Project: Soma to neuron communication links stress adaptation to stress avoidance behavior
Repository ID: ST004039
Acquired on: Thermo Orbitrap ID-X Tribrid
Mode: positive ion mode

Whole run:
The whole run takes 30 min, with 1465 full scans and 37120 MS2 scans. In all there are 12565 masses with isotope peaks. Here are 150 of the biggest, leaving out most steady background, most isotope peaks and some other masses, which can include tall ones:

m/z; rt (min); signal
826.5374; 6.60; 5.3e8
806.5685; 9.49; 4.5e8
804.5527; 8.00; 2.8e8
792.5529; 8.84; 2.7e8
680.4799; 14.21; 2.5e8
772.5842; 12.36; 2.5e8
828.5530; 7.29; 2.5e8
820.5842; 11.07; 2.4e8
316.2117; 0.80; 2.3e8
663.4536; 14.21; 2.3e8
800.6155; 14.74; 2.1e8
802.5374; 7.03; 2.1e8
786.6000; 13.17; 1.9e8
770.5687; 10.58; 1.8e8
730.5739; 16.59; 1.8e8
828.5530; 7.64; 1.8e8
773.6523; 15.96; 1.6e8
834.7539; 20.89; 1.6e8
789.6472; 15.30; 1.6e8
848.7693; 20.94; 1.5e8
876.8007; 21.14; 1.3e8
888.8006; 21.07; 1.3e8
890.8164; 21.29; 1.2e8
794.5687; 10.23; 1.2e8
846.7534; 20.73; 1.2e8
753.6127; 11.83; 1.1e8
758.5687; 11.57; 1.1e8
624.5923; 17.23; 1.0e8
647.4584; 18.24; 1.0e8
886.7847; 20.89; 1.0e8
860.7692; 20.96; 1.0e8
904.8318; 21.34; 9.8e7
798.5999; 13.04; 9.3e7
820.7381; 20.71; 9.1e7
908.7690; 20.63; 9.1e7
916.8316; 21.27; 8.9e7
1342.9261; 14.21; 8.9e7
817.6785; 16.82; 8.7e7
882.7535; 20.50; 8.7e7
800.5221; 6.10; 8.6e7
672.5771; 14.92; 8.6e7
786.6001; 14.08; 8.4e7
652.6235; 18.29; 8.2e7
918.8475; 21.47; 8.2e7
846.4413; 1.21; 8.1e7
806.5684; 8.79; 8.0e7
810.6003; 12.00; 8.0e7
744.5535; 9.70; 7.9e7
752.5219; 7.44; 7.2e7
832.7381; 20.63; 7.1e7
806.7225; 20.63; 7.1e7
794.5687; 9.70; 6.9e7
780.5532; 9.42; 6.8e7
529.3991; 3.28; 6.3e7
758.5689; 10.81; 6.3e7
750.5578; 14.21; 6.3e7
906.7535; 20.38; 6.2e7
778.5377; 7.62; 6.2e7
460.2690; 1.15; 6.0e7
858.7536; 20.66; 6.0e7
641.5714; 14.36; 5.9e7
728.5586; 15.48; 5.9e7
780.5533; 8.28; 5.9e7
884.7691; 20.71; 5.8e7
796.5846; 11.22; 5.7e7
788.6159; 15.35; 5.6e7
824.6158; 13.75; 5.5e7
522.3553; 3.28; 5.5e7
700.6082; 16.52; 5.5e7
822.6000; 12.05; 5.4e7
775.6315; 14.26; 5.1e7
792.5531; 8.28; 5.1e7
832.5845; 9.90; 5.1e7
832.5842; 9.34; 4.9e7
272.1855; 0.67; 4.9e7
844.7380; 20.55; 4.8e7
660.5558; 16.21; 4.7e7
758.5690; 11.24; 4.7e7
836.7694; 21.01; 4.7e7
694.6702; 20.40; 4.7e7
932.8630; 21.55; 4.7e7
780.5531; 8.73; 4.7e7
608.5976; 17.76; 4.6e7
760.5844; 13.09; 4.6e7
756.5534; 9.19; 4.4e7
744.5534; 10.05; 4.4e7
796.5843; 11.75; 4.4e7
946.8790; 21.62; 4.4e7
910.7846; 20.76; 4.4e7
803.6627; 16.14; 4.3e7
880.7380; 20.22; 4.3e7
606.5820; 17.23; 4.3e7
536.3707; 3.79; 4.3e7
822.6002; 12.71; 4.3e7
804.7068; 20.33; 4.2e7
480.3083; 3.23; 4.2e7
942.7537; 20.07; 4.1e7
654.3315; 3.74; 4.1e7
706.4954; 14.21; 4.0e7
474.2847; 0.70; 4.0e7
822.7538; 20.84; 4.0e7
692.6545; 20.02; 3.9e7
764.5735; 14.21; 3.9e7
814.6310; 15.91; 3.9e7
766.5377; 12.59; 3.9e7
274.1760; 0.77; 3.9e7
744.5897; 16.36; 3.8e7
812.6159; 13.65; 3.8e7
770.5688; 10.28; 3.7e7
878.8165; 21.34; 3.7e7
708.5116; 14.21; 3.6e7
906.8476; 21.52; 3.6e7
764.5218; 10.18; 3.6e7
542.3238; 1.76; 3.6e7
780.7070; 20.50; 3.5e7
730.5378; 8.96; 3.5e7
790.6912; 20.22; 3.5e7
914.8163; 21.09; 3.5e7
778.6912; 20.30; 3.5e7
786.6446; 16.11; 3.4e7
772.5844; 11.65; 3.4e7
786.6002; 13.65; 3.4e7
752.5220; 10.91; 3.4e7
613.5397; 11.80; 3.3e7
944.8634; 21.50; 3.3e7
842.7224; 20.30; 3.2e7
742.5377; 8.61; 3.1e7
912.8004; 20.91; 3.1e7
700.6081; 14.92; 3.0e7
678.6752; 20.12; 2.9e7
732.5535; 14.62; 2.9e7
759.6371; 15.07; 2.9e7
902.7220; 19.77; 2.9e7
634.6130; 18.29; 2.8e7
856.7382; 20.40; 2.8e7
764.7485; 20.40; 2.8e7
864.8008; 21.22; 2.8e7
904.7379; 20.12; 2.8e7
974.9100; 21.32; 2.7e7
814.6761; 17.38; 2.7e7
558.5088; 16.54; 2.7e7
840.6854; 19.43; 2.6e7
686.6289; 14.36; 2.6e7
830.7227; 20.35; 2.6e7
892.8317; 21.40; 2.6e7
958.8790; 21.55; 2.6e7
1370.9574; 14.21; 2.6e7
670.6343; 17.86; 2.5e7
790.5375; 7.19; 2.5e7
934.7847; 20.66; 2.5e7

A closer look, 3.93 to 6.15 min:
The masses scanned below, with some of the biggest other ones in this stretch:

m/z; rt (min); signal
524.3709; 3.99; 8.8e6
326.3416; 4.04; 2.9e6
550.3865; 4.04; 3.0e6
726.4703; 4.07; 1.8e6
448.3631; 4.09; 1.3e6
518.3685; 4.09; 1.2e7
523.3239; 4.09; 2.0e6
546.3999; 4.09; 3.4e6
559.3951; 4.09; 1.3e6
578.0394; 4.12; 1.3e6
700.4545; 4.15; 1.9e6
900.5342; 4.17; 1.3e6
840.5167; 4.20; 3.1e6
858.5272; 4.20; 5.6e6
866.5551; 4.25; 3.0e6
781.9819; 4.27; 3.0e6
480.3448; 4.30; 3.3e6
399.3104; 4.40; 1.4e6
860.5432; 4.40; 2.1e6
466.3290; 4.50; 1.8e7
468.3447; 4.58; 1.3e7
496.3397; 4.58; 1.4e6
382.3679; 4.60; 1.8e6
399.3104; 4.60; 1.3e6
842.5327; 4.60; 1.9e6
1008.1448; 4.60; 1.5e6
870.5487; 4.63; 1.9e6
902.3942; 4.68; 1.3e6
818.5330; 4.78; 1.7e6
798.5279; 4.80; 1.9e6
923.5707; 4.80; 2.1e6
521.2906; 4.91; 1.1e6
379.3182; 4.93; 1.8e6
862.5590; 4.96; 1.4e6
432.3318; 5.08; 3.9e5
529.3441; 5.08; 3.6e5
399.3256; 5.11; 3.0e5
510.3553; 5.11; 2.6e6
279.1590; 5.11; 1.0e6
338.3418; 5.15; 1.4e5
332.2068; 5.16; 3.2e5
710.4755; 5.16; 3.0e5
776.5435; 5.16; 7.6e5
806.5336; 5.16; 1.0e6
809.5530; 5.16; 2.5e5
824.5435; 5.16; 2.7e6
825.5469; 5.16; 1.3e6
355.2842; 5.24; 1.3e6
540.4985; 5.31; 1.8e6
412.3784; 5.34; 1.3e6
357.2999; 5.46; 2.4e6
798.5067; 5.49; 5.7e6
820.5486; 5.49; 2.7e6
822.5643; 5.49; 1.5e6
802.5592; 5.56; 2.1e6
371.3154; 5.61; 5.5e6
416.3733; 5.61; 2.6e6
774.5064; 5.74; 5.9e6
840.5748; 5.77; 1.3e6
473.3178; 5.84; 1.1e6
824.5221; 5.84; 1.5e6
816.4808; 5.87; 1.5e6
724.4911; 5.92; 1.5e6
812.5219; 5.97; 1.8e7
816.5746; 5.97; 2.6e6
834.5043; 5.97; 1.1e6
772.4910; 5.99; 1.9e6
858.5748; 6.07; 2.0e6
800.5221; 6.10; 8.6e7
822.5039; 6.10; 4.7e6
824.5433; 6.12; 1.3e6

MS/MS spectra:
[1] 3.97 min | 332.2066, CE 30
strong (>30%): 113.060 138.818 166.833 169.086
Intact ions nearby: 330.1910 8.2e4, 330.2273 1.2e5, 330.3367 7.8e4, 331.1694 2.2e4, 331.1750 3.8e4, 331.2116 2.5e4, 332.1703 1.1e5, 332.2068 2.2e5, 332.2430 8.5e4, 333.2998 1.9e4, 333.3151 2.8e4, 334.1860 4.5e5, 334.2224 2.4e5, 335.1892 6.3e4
Best ion formula, uncertain: C16H30NO6+. Estimated probability 0.51.
Peak assignments: m/z 113.060 C6H9O2+; m/z 169.086 C9H13O3+

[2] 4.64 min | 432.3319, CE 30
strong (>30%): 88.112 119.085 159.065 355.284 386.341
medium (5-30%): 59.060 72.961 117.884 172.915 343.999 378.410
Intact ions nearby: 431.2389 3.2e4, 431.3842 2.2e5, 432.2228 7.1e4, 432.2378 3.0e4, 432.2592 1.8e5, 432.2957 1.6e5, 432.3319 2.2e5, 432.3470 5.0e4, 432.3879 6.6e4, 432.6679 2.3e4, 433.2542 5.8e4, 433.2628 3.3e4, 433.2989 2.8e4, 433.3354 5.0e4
Ion formula C23H46NO6+; adduct and structure open. This scan alone may not settle the call. Estimated probability 0.97. The spectrum may be mixed.
Peak assignments: m/z 119.085 C9H11+; m/z 159.065 C7H11O4+; m/z 355.284 C21H39O4+ (loss of C2H7NO2)

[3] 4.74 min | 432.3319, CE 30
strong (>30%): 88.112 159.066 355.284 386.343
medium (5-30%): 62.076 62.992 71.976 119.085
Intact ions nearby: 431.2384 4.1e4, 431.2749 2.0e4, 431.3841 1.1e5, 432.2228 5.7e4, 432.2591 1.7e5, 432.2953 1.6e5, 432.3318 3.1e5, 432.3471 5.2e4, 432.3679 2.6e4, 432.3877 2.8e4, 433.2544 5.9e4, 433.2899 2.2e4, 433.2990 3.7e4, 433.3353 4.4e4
Ion formula C23H46NO6+; adduct and structure open. Estimated probability 0.99.
Peak assignments: m/z 119.085 C9H11+; m/z 159.066 C7H11O4+; m/z 355.284 C21H39O4+ (loss of C2H7NO2)

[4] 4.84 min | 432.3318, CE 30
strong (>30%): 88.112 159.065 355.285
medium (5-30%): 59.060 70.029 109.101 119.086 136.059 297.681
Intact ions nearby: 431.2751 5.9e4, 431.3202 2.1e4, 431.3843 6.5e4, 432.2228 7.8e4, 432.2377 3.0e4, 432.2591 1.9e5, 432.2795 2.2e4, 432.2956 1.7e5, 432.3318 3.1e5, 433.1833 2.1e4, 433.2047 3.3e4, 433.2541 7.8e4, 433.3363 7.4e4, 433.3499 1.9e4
Ion formula C23H46NO6+; adduct and structure open. This scan alone may not settle the call. Estimated probability 0.97. The spectrum may be mixed.
Peak assignments: m/z 109.101 C8H13+; m/z 119.086 C9H11+; m/z 159.065 C7H11O4+

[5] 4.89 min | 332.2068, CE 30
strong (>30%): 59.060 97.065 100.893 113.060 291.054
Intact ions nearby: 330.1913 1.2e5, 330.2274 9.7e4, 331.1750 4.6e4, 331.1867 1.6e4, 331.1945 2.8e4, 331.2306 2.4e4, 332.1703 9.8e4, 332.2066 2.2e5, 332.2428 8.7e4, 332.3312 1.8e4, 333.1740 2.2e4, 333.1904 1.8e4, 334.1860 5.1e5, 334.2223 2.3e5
Best ion formula, uncertain: C16H30NO6+. This ion alone may not settle the call. Much of the strong signal is not assigned to this ion.

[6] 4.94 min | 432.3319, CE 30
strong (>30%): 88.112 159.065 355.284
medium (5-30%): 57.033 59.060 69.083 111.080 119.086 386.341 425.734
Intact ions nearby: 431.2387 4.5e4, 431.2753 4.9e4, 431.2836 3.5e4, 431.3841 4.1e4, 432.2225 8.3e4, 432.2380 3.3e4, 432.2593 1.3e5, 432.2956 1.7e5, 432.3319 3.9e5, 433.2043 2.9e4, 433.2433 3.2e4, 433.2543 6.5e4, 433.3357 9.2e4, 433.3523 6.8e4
Ion formula C23H46NO6+; adduct and structure open. Estimated probability 0.98.
Peak assignments: m/z 57.033 C3H5O+; m/z 111.080 C7H11O+; m/z 119.086 C9H11+; m/z 159.065 C7H11O4+; m/z 355.284 C21H39O4+ (loss of C2H7NO2)

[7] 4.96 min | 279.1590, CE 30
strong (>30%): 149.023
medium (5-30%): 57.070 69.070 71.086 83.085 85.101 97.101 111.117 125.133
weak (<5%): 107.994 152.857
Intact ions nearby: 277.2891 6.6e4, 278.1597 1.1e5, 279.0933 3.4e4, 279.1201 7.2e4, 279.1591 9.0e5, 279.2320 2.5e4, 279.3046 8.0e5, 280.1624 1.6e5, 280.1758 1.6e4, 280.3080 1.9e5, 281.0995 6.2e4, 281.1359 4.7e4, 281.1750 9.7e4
Tentatively Dibutyl phthalate, CCCCOC(=O)c1ccccc1C(=O)OCCCC or a related isomer (C16H22O4, [M+H]+). Estimated probability 0.69. Likely class: Benzene and substituted derivatives. The spectrum may be mixed.
Peak assignments: m/z 57.070 C4H9+; m/z 69.070 C5H9+; m/z 71.086 C5H11+; m/z 83.085 C6H11+; m/z 85.101 C6H13+; m/z 97.101 C7H13+; m/z 111.117 C8H15+; m/z 125.133 C9H17+; m/z 149.023 C8H5O3+

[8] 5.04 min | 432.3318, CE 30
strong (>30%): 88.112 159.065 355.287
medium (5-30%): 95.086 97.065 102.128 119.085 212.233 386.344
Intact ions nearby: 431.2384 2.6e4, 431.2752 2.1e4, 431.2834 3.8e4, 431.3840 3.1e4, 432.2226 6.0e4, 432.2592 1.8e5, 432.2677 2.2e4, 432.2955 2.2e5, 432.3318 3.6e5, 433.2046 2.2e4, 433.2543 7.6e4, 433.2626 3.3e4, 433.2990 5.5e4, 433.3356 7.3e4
Ion formula C23H46NO6+; adduct and structure open. Estimated probability 0.98.
Peak assignments: m/z 95.086 C7H11+; m/z 97.065 C6H9O+; m/z 119.085 C9H11+; m/z 159.065 C7H11O4+

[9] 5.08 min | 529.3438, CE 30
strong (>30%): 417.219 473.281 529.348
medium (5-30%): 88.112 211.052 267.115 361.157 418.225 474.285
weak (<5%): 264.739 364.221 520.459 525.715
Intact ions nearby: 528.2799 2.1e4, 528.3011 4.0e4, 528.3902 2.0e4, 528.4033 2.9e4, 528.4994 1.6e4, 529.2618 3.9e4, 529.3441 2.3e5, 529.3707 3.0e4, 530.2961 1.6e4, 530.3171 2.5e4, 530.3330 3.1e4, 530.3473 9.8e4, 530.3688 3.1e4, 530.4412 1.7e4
Best ion formula, uncertain: C32H50O4P+. Estimated probability 0.52.
Peak assignments: m/z 211.052 C10H12O3P+; m/z 267.115 C14H20O3P+; m/z 417.219 C24H34O4P+; m/z 473.281 C28H42O4P+ (loss of C4H8); m/z 529.348 precursor

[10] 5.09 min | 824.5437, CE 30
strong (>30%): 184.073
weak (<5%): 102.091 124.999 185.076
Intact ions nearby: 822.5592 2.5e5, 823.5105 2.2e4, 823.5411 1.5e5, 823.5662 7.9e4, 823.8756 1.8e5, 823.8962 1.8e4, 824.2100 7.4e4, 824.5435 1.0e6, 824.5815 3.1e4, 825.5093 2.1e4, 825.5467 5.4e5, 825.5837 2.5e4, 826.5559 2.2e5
Ion formula C45H79NO10P+; adduct and structure open. Estimated probability 1.00. Likely class: Glycerophospholipids.
Peak assignments: m/z 184.073 C5H15NO4P+

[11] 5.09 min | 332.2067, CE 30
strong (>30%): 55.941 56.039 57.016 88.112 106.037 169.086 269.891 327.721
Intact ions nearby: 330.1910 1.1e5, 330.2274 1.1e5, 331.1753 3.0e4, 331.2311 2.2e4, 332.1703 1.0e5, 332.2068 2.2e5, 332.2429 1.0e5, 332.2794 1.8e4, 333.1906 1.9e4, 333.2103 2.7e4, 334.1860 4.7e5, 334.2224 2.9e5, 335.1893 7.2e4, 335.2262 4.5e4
Best ion formula, uncertain: C16H30NO6+. This scan alone may not settle the call. Much of the strong signal is not assigned to this ion. The spectrum may be mixed.

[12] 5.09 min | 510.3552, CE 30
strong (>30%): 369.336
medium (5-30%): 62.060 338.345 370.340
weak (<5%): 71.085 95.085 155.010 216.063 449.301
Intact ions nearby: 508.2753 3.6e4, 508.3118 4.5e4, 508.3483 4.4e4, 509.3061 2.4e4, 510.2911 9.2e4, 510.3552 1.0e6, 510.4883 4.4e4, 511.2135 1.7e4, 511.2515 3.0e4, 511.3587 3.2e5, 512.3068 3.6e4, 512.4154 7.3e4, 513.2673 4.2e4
[M+H]+ of LPE 20:0, C25H52NO7P (rule-based lipid annotation).
Peak assignments: m/z 62.060 C2H8NO+; m/z 155.010 C3H8O5P+; m/z 369.336 C23H45O3+

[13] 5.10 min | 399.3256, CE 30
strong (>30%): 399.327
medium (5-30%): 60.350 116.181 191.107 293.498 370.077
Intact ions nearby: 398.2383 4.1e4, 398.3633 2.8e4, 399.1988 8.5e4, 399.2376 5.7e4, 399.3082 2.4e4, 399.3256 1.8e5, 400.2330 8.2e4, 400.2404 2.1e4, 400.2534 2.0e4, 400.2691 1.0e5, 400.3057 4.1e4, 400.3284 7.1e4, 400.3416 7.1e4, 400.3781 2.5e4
Ion formula C27H43O2+; adduct and structure open. This scan alone may not settle the call. The spectrum may be mixed.

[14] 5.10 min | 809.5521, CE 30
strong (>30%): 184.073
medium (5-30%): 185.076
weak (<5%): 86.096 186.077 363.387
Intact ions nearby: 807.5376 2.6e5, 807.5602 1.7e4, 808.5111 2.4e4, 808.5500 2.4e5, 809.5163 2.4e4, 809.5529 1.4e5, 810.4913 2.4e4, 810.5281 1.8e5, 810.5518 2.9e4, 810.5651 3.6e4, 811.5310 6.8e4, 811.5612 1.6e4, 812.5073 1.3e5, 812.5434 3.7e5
Best ion formula, uncertain: C45H79NO9P+.

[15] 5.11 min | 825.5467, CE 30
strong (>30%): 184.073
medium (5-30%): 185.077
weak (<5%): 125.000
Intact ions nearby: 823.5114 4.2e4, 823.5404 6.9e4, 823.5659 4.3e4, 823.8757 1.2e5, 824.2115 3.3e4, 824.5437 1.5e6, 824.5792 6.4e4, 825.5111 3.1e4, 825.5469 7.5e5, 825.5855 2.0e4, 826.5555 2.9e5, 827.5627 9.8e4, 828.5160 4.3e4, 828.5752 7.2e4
Ion formula C45H79NO10P+; adduct and structure open. The selected precursor is its M+1 isotope peak. Estimated probability 0.98.

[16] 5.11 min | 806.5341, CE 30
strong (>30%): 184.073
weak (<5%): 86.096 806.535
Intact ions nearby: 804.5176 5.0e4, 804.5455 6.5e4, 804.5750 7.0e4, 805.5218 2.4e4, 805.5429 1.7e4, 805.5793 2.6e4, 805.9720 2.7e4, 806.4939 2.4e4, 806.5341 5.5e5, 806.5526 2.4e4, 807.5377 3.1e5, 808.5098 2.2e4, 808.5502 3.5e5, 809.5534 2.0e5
Best ion formula, uncertain: C45H77NO9P+. Estimated probability 0.64.
Peak assignments: m/z 184.073 C5H15NO4P+; m/z 806.535 precursor

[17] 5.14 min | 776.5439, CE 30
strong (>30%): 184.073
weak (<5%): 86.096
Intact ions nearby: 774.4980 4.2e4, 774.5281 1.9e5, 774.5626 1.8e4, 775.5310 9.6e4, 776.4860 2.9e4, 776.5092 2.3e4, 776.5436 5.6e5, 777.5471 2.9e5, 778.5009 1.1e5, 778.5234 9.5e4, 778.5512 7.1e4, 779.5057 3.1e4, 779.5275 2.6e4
A weak lead: PS 35:1, C41H78NO10P, [M+H]+. Estimated probability 0.68.
Peak assignments: m/z 184.073 C5H15NO4P+

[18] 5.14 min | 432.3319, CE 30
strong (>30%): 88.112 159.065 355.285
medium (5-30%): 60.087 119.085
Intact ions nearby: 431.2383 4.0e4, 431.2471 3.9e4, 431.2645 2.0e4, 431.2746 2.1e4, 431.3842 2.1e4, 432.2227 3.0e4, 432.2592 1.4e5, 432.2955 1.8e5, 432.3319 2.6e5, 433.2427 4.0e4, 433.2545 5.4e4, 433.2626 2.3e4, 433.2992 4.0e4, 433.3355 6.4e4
Ion formula C23H46NO6+; adduct and structure open. Estimated probability 0.96.
Peak assignments: m/z 119.085 C9H11+; m/z 159.065 C7H11O4+

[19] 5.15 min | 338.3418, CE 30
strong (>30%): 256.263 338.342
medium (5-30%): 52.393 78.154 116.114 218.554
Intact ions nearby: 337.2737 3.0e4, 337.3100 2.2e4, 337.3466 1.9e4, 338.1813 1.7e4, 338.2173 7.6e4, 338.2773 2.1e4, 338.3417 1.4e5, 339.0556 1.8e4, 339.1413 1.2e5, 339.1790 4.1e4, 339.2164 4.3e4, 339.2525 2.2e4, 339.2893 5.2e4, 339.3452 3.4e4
Ion formula C22H44NO+; adduct and structure open. This scan alone may not settle the call. The spectrum may be mixed.

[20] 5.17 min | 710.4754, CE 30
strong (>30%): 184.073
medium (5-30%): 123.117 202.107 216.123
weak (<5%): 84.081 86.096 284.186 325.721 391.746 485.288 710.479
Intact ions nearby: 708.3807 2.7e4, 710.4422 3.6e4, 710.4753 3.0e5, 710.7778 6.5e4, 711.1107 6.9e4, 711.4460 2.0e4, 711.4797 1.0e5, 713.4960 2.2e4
Best ion formula, uncertain: C39H69NO8P+. Estimated probability 0.76. Likely class: Glycerophospholipids.
Peak assignments: m/z 123.117 C9H15+; m/z 184.073 C5H15NO4P+; m/z 202.107 C9H16NO4+; m/z 216.123 C10H18NO4+; m/z 710.479 precursor

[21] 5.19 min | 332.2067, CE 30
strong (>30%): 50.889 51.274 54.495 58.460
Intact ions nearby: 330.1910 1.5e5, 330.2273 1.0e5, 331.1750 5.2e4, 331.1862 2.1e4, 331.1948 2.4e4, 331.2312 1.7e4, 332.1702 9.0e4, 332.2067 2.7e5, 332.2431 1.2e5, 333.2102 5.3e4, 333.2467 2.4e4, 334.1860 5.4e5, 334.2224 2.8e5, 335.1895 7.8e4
Best ion formula, uncertain: C16H30NO6+. This scan alone may not settle the call. Much of the strong signal is not assigned to this ion.

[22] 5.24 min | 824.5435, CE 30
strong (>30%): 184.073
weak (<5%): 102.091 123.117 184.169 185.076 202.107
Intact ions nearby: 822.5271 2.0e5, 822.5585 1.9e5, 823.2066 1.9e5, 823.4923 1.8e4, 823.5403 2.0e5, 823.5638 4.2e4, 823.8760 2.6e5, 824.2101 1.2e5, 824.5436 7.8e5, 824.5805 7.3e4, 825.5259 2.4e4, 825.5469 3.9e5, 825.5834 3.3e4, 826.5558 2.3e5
Ion formula C45H79NO10P+; adduct and structure open. Estimated probability 1.00.
Peak assignments: m/z 102.091 C5H12NO+; m/z 184.073 C5H15NO4P+

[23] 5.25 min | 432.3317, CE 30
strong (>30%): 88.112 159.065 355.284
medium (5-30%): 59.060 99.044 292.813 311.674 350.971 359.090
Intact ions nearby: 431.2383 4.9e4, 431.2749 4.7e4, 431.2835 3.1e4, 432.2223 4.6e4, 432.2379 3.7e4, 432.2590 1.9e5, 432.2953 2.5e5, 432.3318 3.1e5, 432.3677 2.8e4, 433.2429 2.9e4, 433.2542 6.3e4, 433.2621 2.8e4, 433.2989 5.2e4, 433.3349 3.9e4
Ion formula C23H46NO6+; adduct and structure open. Estimated probability 0.98.
Peak assignments: m/z 99.044 C5H7O2+; m/z 159.065 C7H11O4+; m/z 355.284 C21H39O4+ (loss of C2H7NO2)

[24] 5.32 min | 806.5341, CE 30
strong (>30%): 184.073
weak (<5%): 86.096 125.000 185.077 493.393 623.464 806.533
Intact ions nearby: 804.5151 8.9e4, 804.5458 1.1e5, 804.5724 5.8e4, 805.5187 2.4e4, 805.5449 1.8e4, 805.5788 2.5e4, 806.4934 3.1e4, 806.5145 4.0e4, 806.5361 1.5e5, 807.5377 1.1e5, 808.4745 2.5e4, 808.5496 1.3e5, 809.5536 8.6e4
Best ion formula, uncertain: C45H77NO9P+. Estimated probability 0.64.
Peak assignments: m/z 86.096 C5H12N+; m/z 184.073 C5H15NO4P+; m/z 806.533 precursor

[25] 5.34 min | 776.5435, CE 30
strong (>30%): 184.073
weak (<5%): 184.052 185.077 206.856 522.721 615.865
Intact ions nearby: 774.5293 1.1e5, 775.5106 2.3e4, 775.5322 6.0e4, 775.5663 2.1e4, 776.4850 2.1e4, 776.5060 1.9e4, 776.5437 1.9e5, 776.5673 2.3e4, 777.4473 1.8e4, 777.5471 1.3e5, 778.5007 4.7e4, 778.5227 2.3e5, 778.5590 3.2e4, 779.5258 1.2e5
A weak lead: PS 35:1, C41H78NO10P, [M+H]+. Estimated probability 0.68.
Peak assignments: m/z 184.073 C5H15NO4P+

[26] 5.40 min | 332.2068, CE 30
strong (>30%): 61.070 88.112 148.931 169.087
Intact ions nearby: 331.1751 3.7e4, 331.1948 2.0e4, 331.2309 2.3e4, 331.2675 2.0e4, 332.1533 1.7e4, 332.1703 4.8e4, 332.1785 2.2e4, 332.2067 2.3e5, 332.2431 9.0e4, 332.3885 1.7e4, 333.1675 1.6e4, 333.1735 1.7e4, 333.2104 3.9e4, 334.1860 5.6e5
Ion formula C16H30NO6+; adduct and structure open. This scan alone may not settle the call. Estimated probability 0.90.
Peak assignments: m/z 88.112 C5H14N+; m/z 169.087 C12H11N+•

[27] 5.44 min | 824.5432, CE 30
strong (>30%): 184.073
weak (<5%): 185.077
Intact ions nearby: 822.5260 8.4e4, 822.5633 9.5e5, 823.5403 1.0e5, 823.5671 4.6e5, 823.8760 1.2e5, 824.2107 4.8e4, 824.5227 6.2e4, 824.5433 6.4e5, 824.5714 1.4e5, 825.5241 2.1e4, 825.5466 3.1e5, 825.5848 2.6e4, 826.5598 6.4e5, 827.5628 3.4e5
Ion formula C45H79NO10P+; adduct and structure open. Estimated probability 1.00.
Peak assignments: m/z 184.073 C5H15NO4P+

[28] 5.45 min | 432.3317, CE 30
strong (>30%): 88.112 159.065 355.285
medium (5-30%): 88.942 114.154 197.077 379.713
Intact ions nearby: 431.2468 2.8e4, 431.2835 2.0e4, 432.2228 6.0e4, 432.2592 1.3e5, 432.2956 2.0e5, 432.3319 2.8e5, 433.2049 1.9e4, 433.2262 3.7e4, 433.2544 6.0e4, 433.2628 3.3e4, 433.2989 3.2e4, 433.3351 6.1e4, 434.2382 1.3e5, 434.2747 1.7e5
Ion formula C23H46NO6+; adduct and structure open. Estimated probability 0.98.
Peak assignments: m/z 159.065 C7H11O4+

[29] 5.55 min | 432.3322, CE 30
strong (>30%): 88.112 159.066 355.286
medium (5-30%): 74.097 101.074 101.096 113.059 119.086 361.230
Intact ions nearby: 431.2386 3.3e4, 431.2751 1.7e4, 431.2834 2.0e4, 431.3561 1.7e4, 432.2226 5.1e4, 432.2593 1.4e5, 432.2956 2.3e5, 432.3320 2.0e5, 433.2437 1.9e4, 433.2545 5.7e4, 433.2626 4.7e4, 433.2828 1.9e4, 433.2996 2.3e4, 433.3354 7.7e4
Ion formula C23H46NO6+; adduct and structure open. Estimated probability 0.99.
Peak assignments: m/z 101.096 C6H13O+; m/z 113.059 C6H9O2+; m/z 119.086 C9H11+; m/z 159.066 C7H11O4+

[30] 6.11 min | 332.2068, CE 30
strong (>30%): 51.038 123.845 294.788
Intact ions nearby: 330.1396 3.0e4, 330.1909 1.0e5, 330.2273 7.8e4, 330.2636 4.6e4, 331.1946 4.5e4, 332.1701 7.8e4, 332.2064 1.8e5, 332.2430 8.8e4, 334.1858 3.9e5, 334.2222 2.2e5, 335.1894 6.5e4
Best ion formula, uncertain: C16H30NO6+. This scan alone may not settle the call. Much of the strong signal is not assigned to this ion.

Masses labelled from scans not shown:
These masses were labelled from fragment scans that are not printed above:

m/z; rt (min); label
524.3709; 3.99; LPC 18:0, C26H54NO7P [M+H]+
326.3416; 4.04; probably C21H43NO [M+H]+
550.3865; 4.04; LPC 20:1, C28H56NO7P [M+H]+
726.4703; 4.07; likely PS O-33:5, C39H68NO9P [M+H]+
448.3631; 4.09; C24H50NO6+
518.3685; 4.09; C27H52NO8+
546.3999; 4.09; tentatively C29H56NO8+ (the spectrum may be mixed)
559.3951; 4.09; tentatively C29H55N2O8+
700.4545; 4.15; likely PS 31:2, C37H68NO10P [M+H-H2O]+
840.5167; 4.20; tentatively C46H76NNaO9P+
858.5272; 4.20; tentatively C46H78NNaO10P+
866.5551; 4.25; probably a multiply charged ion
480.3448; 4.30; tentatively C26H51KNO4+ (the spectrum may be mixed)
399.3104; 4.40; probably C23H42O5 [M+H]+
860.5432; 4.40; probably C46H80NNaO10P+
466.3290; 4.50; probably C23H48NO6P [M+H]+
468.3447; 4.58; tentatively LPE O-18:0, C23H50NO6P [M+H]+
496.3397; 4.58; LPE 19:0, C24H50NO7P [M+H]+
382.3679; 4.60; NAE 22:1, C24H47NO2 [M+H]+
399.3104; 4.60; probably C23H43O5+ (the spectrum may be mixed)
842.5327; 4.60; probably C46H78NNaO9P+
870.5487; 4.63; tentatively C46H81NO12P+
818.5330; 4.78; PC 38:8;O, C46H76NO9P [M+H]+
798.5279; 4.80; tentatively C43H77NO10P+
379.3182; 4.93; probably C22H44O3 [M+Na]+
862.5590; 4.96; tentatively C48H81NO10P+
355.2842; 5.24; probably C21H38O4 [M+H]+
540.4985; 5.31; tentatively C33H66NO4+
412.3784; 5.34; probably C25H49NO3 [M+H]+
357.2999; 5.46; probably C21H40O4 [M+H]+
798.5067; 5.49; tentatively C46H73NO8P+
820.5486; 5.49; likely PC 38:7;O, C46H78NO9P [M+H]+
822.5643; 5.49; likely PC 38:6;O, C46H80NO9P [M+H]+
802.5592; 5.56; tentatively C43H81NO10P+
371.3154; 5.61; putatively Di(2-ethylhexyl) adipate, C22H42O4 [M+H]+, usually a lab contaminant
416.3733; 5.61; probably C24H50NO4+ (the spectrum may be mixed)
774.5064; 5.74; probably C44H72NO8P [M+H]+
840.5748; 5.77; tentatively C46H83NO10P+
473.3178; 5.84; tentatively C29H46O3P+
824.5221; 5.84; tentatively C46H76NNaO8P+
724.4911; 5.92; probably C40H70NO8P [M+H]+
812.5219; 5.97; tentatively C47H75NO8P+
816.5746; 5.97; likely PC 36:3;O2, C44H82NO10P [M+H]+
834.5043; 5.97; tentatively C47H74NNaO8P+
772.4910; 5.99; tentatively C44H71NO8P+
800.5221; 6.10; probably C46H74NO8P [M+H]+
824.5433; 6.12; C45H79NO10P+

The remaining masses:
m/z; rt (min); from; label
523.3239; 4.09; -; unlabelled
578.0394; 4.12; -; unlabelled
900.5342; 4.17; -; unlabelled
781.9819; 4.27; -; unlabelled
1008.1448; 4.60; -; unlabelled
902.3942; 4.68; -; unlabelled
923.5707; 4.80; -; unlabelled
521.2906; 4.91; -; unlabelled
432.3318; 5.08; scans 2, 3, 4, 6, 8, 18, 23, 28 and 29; probably C23H46NO6+ (the spectrum may be mixed)
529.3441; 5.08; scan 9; tentatively C32H50O4P+
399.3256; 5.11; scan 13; probably C27H43O2+ (the spectrum may be mixed)
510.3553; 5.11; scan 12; LPE 20:0, C25H52NO7P [M+H]+
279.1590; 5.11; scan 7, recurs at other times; tentatively Dibutyl phthalate or an isomer, C16H22O4 [M+H]+ (the spectrum may be mixed), usually a lab contaminant (perhaps background, or a peak's tail)
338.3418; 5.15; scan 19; probably C22H44NO+ (the spectrum may be mixed)
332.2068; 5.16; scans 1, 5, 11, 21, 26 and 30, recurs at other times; tentatively C16H30NO6+ (perhaps background, or a peak's tail)
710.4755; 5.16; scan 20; tentatively C39H69NO8P+
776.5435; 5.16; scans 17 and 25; tentatively PS 35:1, C41H78NO10P [M+H]+
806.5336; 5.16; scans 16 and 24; tentatively C45H77NO9P+
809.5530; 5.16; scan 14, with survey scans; probably an isotope peak of 808.5495
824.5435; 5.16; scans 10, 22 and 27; C45H79NO10P+
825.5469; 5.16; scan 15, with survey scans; probably an isotope peak of 824.5435
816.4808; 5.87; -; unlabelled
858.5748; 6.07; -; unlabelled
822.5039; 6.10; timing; probably [M+Na]+ of the molecule that gives 800.5221 (C46H74NO8P)

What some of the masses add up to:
- At 6.10 min, 2 masses probably come from one molecule, C46H74NO8P: 800.5221 [M+H]+ and 822.5039 [M+Na]+.